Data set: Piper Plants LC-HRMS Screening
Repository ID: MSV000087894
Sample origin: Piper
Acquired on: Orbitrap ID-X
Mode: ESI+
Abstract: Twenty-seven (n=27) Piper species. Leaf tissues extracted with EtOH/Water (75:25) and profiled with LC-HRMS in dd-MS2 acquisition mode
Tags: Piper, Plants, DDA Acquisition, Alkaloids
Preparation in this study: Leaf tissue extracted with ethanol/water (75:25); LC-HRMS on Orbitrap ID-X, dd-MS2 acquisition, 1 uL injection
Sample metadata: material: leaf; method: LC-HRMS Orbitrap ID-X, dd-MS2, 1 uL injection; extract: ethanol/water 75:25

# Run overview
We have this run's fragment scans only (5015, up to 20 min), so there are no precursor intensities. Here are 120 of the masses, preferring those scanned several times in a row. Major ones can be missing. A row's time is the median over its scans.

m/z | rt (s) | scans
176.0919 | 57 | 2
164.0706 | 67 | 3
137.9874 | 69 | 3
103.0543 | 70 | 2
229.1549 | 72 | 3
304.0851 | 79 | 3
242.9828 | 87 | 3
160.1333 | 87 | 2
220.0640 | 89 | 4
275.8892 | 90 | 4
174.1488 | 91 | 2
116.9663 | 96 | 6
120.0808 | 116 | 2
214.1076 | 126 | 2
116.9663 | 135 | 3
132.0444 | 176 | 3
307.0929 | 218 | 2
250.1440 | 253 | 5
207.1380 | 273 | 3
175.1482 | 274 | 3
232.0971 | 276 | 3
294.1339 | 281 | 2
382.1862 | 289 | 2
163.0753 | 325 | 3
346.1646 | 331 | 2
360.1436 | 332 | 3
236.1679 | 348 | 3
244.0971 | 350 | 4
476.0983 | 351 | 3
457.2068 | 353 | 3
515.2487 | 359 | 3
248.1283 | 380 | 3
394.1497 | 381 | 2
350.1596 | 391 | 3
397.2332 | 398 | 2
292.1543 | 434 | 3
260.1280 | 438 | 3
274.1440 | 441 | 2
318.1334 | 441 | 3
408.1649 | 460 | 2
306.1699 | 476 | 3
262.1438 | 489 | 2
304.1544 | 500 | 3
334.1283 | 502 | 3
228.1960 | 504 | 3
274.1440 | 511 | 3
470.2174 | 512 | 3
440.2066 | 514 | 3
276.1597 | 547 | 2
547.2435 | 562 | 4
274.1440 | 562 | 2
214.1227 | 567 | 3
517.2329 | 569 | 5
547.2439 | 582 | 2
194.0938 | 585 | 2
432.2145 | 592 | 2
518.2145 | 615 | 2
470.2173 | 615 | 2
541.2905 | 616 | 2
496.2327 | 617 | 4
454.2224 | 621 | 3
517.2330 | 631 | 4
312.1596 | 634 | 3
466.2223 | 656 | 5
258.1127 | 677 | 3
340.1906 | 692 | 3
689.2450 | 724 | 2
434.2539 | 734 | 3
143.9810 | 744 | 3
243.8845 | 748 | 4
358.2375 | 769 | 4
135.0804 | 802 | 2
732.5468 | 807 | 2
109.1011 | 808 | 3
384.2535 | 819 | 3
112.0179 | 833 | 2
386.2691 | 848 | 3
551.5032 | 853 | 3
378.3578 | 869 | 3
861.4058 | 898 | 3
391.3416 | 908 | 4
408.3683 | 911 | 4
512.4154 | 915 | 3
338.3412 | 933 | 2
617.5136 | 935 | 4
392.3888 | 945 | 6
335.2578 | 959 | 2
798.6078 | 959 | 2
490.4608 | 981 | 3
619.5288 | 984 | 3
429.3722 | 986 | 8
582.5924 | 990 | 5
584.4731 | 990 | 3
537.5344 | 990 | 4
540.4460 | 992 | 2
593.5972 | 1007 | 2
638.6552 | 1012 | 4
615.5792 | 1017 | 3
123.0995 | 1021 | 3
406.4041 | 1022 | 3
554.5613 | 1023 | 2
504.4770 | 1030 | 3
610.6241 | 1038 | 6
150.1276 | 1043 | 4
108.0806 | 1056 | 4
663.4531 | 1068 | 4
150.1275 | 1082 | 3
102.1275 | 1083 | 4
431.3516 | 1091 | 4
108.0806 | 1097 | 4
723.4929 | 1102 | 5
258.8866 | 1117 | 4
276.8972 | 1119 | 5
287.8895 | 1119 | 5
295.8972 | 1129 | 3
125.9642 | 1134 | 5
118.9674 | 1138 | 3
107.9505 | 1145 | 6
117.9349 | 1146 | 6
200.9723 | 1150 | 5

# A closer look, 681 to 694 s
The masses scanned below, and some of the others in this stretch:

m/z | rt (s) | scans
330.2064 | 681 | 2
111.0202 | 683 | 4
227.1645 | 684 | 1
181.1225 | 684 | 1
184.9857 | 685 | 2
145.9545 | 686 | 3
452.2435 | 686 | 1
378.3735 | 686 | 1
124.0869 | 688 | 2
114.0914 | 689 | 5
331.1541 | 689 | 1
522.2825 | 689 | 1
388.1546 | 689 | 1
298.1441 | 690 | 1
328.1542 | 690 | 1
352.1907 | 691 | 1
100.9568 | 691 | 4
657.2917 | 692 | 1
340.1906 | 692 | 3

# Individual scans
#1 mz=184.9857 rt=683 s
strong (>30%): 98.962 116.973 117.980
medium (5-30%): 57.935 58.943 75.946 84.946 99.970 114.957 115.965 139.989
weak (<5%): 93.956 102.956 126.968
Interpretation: Reads as inorganic or metal-containing ion. (p = 0.80)

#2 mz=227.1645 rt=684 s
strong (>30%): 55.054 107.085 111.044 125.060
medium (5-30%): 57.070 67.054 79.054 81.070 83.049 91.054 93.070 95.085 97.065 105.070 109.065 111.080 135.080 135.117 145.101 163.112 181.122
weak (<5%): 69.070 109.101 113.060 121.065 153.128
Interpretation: C13H23O3+; most likely C13H22O3 as [M+H]+. No structure assigned. (p = 0.97).
Assigned peaks:
181.122 = C11H17O2+ loss of C2H6O
163.112 = C11H15O+
153.128 = C10H17O+ loss of C3H6O2
145.101 = C11H13+
135.117 = C10H15+ loss of C3H8O3
125.060 = C7H9O2+
121.065 = C8H9O+
111.080 = C7H11O+
111.044 = C6H7O2+
109.065 = C7H9O+
107.085 = C8H11+
105.070 = C8H9+
97.065 = C6H9O+
95.085 = C7H11+
93.070 = C7H9+
91.054 = C7H7+
83.049 = C5H7O+
81.070 = C6H9+
79.054 = C6H7+
69.070 = C5H9+
67.054 = C5H7+
57.070 = C4H9+
55.054 = C4H7+

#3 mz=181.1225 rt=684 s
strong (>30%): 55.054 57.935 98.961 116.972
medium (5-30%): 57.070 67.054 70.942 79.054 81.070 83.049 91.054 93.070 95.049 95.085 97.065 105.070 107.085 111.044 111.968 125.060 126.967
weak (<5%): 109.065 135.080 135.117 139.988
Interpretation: C11H17O2+; most likely C11H16O2 as [M+H]+. No structure assigned. Some main peaks are unassigned, so the spectrum may be mixed.

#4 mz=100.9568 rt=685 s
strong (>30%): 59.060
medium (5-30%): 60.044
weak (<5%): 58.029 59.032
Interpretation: No confident formula. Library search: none.

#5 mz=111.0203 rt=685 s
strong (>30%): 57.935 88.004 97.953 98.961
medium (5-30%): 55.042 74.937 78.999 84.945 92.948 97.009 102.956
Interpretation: Reads as inorganic or metal-containing ion. (p = 0.80)

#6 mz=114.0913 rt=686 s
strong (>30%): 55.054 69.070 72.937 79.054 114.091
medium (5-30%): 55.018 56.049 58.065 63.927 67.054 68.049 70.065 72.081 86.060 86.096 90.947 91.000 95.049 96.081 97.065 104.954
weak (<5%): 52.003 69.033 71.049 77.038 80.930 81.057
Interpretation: C6H12NO+; most likely C6H11NO as [M+H]+. No structure assigned. (p = 0.79).
Assigned peaks:
114.091 = C6H12NO+ precursor
97.065 = C6H9O+ loss of NH3
96.081 = C6H10N+ loss of H2O
86.096 = C5H12N+ loss of CO
86.060 = C4H8NO+ loss of C2H4
79.054 = C6H7+ loss of H2O + NH3
72.081 = C4H10N+ loss of C2H2O
71.049 = C4H7O+ loss of C2H5N
70.065 = C4H8N+ loss of C2H4O
69.070 = C5H9+ loss of CH3NO
69.033 = C4H5O+ loss of C2H7N
68.049 = C4H6N+ loss of C2H6O
67.054 = C5H7+ loss of CH5NO
58.065 = C3H8N+ loss of C3H4O
56.049 = C3H6N+ loss of C3H6O
55.054 = C4H7+ loss of C2H5NO
55.018 = C3H3O+ loss of C3H9N
Ranked candidates:
0.12 Caprolactam, OC1=NCCCCC1 as [M+H]+
0.04 Aminocaproic acid, NCCCCCC(=O)O as [M+H-H2O]+
0.04 Leucine, CC(C)CC(N)C(=O)O as [M+H-H2O]+
0.03 3-iminohexan-2-one, CCCC(=N)C(C)=O as [M+H]+
0.77 something else

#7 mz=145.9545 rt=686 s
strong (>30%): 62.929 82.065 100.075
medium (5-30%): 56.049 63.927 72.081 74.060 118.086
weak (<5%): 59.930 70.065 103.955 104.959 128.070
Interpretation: No confident formula. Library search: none.

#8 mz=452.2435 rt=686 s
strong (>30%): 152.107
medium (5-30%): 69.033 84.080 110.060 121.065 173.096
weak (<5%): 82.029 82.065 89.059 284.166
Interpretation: Ion formula probably C27H34NO5+. (p = 0.51).
Assigned peaks:
173.096 = C12H13O+
152.107 = C9H14NO+
121.065 = C8H9O+
110.060 = C6H8NO+
84.080 = C5H10N+
82.065 = C5H8N+
69.033 = C4H5O+

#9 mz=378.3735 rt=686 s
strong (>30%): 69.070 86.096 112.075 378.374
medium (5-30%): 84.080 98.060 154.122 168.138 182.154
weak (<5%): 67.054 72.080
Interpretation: C25H48NO+; most likely C25H47NO as [M+H]+. No structure assigned. (p = 0.98). Likely class: Piperidines.
Assigned peaks:
378.374 = C25H48NO+ precursor
182.154 = C11H20NO+
168.138 = C10H18NO+
154.122 = C9H16NO+
112.075 = C6H10NO+
98.060 = C5H8NO+
86.096 = C5H12N+
84.080 = C5H10N+
69.070 = C5H9+

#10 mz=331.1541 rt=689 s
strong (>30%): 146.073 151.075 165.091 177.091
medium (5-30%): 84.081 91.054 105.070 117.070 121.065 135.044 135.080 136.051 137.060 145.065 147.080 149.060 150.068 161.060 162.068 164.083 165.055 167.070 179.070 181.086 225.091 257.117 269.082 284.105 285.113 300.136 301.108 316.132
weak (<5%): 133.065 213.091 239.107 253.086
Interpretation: [M+H]+ of C19H22O5; a weak lead is COc1ccc(C=Cc2cc(OC)c(OC)c(OC)c2)cc1OC or something close to it. (p = 0.50).
Assigned peaks:
257.117 = C16H17O3+ loss of C3H6O2
253.086 = C16H13O3+
239.107 = C16H15O2+ loss of C3H8O3
225.091 = C15H13O2+
213.091 = C14H13O2+
181.086 = C10H13O3+
179.070 = C10H11O3+
177.091 = C11H13O2+
167.070 = C9H11O3+
165.091 = C10H13O2+
165.055 = C9H9O3+
161.060 = C10H9O2+
151.075 = C9H11O2+
150.068 = C9H10O2+•
149.060 = C9H9O2+
147.080 = C10H11O+
146.073 = C10H10O+•
145.065 = C10H9O+
137.060 = C8H9O2+
135.080 = C9H11O+
135.044 = C8H7O2+
133.065 = C9H9O+
121.065 = C8H9O+
117.070 = C9H9+
105.070 = C8H9+
91.054 = C7H7+

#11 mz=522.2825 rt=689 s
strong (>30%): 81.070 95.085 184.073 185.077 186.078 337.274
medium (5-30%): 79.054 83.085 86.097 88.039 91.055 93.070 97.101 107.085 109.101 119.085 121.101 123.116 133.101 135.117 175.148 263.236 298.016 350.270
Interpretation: Tentatively the lipid LPS 18:2 (C24H44NO9P, [M+H]+). (p = 0.51).
Assigned peaks:
350.270 = C21H36NO3+
337.274 = C21H37O3+
263.236 = C18H31O+
184.073 = C5H15NO4P+
175.148 = C13H19+
135.117 = C10H15+
133.101 = C10H13+
123.116 = C9H15+
121.101 = C9H13+
119.085 = C9H11+
109.101 = C8H13+
107.085 = C8H11+
97.101 = C7H13+
95.085 = C7H11+
93.070 = C7H9+
91.055 = C7H7+
88.039 = C3H6NO2+
86.097 = C5H12N+
83.085 = C6H11+
81.070 = C6H9+
79.054 = C6H7+

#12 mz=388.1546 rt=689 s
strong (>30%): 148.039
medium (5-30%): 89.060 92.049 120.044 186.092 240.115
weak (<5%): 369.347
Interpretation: Level 4: C24H22NO4+.
Assigned peaks:
186.092 = C12H12NO+
148.039 = C8H6NO2+
120.044 = C7H6NO+
92.049 = C6H6N+

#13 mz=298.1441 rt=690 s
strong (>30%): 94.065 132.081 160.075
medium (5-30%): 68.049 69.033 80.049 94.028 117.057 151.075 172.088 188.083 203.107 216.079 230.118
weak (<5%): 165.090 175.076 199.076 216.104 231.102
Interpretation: Ion formula probably C18H20NO3+. (p = 0.61).
Assigned peaks:
231.102 = C14H15O3+ loss of C4H5N
230.118 = C14H16NO2+ loss of C4H4O
203.107 = C13H15O2+ loss of C5H5NO
188.083 = C12H12O2+•
175.076 = C11H11O2+
160.075 = C10H10NO+
151.075 = C9H11O2+
132.081 = C9H10N+
117.057 = C8H7N+•
94.065 = C6H8N+
94.028 = C5H4NO+
80.049 = C5H6N+
69.033 = C4H5O+
68.049 = C4H6N+

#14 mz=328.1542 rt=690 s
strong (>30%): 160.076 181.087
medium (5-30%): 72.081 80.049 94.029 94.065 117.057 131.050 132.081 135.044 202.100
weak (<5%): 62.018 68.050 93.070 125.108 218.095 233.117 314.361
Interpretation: Composition C19H22NO4+; not identified further.

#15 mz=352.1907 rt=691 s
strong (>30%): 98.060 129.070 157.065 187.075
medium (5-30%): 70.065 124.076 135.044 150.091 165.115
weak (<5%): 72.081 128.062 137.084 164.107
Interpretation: Composition C22H26NO3+; not identified further. (p = 0.96).
Assigned peaks:
187.075 = C12H11O2+
165.115 = C10H15NO+•
157.065 = C11H9O+
150.091 = C9H12NO+
135.044 = C8H7O2+
129.070 = C10H9+
124.076 = C7H10NO+
98.060 = C5H8NO+
72.081 = C4H10N+
70.065 = C4H8N+

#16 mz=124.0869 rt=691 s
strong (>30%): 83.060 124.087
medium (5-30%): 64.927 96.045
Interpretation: Composition C6H10N3+; not identified further. (p = 0.99).
Assigned peaks:
124.087 = C6H10N3+ precursor
83.060 = C4H7N2+ loss of C2H3N

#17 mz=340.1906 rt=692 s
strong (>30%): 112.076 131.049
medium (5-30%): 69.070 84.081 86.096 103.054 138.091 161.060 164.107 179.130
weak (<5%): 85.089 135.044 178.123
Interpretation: Composition C21H26NO3+; not identified further. (p = 0.99).
Assigned peaks:
179.130 = C11H17NO+•
164.107 = C10H14NO+
161.060 = C10H9O2+
138.091 = C8H12NO+
135.044 = C8H7O2+
131.049 = C9H7O+
112.076 = C6H10NO+
103.054 = C8H7+
86.096 = C5H12N+
84.081 = C5H10N+
69.070 = C5H9+

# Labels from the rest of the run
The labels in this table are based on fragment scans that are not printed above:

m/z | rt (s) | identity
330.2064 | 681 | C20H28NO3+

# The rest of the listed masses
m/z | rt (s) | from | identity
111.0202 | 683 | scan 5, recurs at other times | probably an inorganic or metal-containing ion (perhaps background, or a peak's tail)
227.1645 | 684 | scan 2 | probably C13H22O3 [M+H]+
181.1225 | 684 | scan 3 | probably C11H16O2 [M+H]+ (the spectrum may be mixed)
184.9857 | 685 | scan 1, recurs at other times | probably an inorganic or metal-containing ion (perhaps background, or a peak's tail)
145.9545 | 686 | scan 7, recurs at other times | unassigned (perhaps background, or a peak's tail)
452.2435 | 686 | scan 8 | tentatively C27H34NO5+
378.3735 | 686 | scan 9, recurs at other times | probably C25H47NO [M+H]+ (perhaps background, or a peak's tail)
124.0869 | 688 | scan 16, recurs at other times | C6H10N3+ (perhaps background, or a peak's tail)
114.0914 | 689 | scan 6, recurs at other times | probably C6H11NO [M+H]+ (perhaps background, or a peak's tail)
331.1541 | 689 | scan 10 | tentatively COc1ccc(C=Cc2cc(OC)c(OC)c(OC)c2)cc1OC or an isomer, C19H22O5 [M+H]+
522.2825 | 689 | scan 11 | tentatively LPS 18:2, C24H44NO9P [M+H]+
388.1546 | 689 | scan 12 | C24H22NO4+
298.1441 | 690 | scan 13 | tentatively C18H20NO3+
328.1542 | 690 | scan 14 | probably C19H22NO4+
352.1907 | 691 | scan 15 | C22H26NO3+
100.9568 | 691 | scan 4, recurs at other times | unassigned (perhaps background, or a peak's tail)
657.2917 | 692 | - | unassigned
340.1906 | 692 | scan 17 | C21H26NO3+